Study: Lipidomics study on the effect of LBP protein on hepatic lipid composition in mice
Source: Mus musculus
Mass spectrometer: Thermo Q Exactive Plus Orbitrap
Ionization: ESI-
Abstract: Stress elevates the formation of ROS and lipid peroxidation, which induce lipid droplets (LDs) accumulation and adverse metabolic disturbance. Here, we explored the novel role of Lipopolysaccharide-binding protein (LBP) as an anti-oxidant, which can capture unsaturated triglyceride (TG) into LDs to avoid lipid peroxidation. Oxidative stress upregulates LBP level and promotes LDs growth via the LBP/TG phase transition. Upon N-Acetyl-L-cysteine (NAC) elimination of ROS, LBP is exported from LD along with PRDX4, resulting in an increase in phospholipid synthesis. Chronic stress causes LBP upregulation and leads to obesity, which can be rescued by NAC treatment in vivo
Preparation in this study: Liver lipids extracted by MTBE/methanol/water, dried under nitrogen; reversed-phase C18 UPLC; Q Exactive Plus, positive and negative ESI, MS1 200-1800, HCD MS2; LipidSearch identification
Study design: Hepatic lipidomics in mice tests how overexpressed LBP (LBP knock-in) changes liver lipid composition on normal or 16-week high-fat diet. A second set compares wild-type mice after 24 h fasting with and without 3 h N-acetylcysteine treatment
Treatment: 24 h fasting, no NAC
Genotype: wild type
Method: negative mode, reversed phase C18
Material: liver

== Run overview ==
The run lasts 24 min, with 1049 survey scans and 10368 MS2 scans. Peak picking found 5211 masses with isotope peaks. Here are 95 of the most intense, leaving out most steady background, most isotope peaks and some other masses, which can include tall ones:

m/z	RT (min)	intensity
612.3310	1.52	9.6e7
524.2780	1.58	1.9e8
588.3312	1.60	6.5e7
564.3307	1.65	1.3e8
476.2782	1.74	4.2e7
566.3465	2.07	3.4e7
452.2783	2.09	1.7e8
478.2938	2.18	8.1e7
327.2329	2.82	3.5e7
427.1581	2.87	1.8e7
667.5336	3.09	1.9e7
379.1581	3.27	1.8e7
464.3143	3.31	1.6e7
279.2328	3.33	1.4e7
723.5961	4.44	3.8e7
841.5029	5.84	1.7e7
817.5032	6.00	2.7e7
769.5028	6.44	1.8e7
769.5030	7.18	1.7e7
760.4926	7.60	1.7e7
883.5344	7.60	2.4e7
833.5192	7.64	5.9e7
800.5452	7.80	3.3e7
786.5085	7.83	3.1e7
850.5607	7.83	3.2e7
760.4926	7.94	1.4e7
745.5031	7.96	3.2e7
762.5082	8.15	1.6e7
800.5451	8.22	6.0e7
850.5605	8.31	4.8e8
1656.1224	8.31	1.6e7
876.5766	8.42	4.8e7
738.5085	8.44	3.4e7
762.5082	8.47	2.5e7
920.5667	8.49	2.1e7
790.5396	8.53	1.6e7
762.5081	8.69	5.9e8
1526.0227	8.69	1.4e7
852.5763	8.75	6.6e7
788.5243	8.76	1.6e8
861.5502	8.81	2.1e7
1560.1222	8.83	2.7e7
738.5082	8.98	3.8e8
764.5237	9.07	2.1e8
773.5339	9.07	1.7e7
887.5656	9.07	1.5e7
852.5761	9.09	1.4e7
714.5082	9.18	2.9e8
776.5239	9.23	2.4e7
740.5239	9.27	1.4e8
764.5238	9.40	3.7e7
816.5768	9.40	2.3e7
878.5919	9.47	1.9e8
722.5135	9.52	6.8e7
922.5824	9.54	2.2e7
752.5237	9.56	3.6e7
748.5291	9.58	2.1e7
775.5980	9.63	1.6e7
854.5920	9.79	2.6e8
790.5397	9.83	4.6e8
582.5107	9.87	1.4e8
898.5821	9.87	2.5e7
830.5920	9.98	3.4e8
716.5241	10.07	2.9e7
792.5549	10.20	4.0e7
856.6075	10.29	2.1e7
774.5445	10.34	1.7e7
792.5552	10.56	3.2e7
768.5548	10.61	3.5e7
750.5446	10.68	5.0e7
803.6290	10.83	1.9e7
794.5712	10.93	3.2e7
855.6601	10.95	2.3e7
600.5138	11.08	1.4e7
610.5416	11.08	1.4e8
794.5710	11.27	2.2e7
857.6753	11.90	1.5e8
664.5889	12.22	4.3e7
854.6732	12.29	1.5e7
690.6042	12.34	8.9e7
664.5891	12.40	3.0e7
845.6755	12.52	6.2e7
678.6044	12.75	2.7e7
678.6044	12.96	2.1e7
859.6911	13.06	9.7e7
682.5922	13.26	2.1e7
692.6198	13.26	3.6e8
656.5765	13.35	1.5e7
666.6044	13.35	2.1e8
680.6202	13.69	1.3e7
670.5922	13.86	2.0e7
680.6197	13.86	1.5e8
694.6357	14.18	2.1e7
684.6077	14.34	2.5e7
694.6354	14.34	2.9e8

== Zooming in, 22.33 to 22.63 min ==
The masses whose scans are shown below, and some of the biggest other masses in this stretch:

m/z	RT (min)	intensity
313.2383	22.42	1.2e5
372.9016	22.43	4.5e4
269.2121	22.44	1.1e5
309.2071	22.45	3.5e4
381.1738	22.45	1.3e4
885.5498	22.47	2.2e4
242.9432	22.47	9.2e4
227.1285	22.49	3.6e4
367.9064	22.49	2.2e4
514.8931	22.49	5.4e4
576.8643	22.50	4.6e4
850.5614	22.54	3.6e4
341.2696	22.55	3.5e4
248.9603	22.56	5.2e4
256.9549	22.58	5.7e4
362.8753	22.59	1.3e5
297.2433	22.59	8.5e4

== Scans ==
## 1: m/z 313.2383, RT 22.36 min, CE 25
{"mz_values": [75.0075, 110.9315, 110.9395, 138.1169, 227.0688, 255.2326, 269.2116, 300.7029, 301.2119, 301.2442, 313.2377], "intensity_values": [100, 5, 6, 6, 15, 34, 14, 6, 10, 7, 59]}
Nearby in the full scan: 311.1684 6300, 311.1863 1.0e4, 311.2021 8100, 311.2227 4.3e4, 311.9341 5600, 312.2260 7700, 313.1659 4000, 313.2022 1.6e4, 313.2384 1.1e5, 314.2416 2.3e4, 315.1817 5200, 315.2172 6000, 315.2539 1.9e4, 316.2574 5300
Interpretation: Ion C18H33O4-, likely [M-H]- of C18H34O4; structure open.

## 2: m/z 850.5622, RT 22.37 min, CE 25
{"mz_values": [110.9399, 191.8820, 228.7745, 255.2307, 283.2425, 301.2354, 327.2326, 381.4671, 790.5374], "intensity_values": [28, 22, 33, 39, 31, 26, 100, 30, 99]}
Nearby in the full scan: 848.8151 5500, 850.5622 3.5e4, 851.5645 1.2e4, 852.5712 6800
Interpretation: Ion formula C47H81NO10P-; adduct and structure open. Class: Glycerophospholipids. This scan alone may not settle the call.
Annotated peaks:
- 283.2425 C21H31-
- 327.2326 C22H31O2-
- 790.5374 C45H77NO8P- (loss of C2H4O2)

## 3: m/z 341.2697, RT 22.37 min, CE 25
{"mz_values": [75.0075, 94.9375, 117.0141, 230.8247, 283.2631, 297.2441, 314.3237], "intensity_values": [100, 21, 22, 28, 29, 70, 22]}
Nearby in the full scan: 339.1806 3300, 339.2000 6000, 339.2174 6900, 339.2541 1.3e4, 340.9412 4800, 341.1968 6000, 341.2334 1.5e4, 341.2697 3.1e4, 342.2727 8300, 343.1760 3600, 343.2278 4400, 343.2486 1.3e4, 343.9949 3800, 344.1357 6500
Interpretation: Best ion formula, uncertain: C20H37O4-. This scan alone may not settle the call.

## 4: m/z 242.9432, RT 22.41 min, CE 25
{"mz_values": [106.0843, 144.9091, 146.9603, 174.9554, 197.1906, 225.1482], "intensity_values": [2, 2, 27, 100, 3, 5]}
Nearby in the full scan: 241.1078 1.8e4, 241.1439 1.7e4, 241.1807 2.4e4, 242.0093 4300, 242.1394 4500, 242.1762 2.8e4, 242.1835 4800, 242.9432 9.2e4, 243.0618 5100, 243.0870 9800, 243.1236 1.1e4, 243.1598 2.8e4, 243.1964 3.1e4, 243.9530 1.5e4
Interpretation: Likely inorganic or metal-containing ion. This scan alone may not settle the call.

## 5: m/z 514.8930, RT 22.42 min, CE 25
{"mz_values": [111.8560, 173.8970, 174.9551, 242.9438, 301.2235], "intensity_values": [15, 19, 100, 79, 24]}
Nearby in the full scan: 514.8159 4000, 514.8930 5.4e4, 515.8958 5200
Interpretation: Likely inorganic or metal-containing ion. This scan alone may not settle the call.

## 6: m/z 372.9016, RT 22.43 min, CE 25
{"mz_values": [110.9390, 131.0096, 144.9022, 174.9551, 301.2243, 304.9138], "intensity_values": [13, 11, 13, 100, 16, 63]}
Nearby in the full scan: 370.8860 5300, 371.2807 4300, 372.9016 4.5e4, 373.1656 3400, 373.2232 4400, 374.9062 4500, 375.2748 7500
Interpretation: Likely inorganic or metal-containing ion. This scan alone may not settle the call.

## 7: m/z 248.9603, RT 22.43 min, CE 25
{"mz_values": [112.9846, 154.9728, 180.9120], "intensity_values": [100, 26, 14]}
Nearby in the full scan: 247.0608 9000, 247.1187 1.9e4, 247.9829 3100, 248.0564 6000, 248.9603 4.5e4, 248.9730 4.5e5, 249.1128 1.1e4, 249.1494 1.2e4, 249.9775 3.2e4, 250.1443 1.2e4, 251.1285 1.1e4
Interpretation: Likely inorganic or metal-containing ion. The spectrum may be mixed.

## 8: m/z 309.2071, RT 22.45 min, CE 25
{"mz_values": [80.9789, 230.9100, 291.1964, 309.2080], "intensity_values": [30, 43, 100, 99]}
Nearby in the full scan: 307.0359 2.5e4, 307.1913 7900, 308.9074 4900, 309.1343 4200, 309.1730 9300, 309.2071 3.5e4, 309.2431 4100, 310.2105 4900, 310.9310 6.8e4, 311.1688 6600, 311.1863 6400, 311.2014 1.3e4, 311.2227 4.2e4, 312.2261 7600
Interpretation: Best ion formula, uncertain: C18H29O4-.
Annotated peaks:
- 291.1964 C18H27O3- (loss of H2O)
- 309.2080 precursor

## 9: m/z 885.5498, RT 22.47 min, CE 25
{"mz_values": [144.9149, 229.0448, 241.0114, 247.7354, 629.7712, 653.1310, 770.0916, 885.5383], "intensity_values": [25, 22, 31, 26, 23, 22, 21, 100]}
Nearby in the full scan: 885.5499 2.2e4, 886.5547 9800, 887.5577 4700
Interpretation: Ion C47H82O13P-, likely [M-H]- of C47H83O13P; structure open. Some main peaks are unassigned, so the spectrum may be mixed.

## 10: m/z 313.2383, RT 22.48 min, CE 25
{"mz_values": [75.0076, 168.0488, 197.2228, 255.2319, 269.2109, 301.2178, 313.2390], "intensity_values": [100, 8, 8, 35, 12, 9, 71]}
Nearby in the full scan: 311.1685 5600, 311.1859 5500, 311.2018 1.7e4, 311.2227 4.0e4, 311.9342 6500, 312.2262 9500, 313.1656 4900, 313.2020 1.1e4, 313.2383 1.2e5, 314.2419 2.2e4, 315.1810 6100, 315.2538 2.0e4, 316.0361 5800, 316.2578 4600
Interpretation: Ion C18H33O4-, likely [M-H]- of C18H34O4; structure open.

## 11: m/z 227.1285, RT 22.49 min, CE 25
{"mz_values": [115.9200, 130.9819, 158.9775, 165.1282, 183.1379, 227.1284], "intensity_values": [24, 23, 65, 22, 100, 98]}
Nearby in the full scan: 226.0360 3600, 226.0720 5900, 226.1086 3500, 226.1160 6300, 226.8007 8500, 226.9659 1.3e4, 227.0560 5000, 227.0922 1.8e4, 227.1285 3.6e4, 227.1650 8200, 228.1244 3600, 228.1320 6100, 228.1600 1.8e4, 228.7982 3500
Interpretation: Precursor loses CO2 to 183.1379. No formula scored well. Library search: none. The spectrum may be mixed.

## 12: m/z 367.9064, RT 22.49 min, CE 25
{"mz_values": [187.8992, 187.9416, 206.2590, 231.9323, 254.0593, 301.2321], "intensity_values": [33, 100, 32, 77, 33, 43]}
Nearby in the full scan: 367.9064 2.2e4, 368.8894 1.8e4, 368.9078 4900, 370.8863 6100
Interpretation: Likely inorganic or metal-containing ion.

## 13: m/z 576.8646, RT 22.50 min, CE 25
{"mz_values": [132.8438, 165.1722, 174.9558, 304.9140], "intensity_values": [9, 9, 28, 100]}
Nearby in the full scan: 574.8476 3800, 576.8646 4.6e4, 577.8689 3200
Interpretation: Likely inorganic or metal-containing ion.

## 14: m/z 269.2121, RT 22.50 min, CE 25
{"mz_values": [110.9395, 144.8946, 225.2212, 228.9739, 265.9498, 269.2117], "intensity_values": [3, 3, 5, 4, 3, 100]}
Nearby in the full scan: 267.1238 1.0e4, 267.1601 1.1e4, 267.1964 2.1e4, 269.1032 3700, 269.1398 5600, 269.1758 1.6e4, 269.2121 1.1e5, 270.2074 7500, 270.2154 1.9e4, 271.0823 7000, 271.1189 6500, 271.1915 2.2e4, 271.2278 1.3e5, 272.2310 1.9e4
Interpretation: Ion formula C16H29O3-; adduct and structure open.

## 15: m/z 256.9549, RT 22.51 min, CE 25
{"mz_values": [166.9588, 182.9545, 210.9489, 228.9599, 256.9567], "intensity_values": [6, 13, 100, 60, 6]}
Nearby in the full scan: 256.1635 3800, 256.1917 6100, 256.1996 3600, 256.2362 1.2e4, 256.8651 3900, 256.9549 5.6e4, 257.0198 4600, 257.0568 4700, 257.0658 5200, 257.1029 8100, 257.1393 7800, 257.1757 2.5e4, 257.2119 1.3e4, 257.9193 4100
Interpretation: Likely inorganic or metal-containing ion. The spectrum may be mixed.

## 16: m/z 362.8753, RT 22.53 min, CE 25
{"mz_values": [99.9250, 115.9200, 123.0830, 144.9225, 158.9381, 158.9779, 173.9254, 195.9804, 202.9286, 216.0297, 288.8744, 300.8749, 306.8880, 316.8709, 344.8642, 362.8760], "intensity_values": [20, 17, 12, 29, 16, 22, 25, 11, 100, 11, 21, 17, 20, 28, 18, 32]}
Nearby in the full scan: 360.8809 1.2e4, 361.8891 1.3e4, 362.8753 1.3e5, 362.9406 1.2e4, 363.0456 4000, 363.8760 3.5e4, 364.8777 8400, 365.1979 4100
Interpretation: Likely inorganic or metal-containing ion.

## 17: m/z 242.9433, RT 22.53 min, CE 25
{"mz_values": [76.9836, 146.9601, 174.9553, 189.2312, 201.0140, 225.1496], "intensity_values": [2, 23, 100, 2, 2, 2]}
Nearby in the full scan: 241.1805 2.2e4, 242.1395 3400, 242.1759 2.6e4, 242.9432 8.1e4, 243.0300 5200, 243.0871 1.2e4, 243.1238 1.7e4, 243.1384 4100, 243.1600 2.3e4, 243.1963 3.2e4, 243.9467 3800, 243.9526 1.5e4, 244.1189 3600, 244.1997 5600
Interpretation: Likely inorganic or metal-containing ion. This scan alone may not settle the call. The spectrum may be mixed.

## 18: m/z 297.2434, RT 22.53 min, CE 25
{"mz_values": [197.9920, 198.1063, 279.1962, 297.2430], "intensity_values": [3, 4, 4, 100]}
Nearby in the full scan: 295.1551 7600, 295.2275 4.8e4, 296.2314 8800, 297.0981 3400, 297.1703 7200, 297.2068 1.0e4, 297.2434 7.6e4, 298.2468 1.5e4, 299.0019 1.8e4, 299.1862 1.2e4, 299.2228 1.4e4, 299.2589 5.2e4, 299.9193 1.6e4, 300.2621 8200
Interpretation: Best ion formula, uncertain: C18H33O3-. This scan alone may not settle the call.

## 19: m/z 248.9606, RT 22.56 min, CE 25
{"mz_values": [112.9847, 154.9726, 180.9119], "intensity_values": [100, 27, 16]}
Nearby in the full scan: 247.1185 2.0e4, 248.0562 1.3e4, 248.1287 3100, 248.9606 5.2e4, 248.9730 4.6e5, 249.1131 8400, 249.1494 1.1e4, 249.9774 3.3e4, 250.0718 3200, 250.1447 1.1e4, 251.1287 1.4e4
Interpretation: Ion formula C10H2O6P-; adduct and structure open. Possibly formed in the source. The spectrum may be mixed.

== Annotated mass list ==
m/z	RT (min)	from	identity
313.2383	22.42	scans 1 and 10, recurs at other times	probably C18H34O4 [M-H]- (perhaps background, or a peak's tail)
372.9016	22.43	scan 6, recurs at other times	probably an inorganic or metal-containing ion (perhaps background, or a peak's tail)
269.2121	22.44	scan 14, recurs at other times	probably C16H29O3- (perhaps background, or a peak's tail)
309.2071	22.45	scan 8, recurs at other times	tentatively C18H29O4- (perhaps background, or a peak's tail)
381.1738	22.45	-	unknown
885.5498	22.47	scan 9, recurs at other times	probably C47H83O13P [M-H]- (the spectrum may be mixed) (perhaps background, or a peak's tail)
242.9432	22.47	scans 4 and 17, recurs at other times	probably an inorganic or metal-containing ion (perhaps background, or a peak's tail)
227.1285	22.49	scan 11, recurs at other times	unknown (perhaps background, or a peak's tail)
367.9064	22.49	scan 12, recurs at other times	probably an inorganic or metal-containing ion (perhaps background, or a peak's tail)
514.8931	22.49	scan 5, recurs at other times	probably an inorganic or metal-containing ion (perhaps background, or a peak's tail)
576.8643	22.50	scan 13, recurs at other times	probably an inorganic or metal-containing ion (perhaps background, or a peak's tail)
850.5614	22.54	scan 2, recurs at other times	probably C47H81NO10P- (perhaps background, or a peak's tail)
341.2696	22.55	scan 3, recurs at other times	tentatively C20H37O4- (perhaps background, or a peak's tail)
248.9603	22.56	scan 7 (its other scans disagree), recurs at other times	probably an inorganic or metal-containing ion (perhaps background, or a peak's tail)
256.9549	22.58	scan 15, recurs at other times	probably an inorganic or metal-containing ion (perhaps background, or a peak's tail)
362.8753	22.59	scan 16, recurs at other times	probably an inorganic or metal-containing ion (perhaps background, or a peak's tail)
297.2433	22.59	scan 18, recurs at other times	tentatively C18H33O3- (perhaps background, or a peak's tail)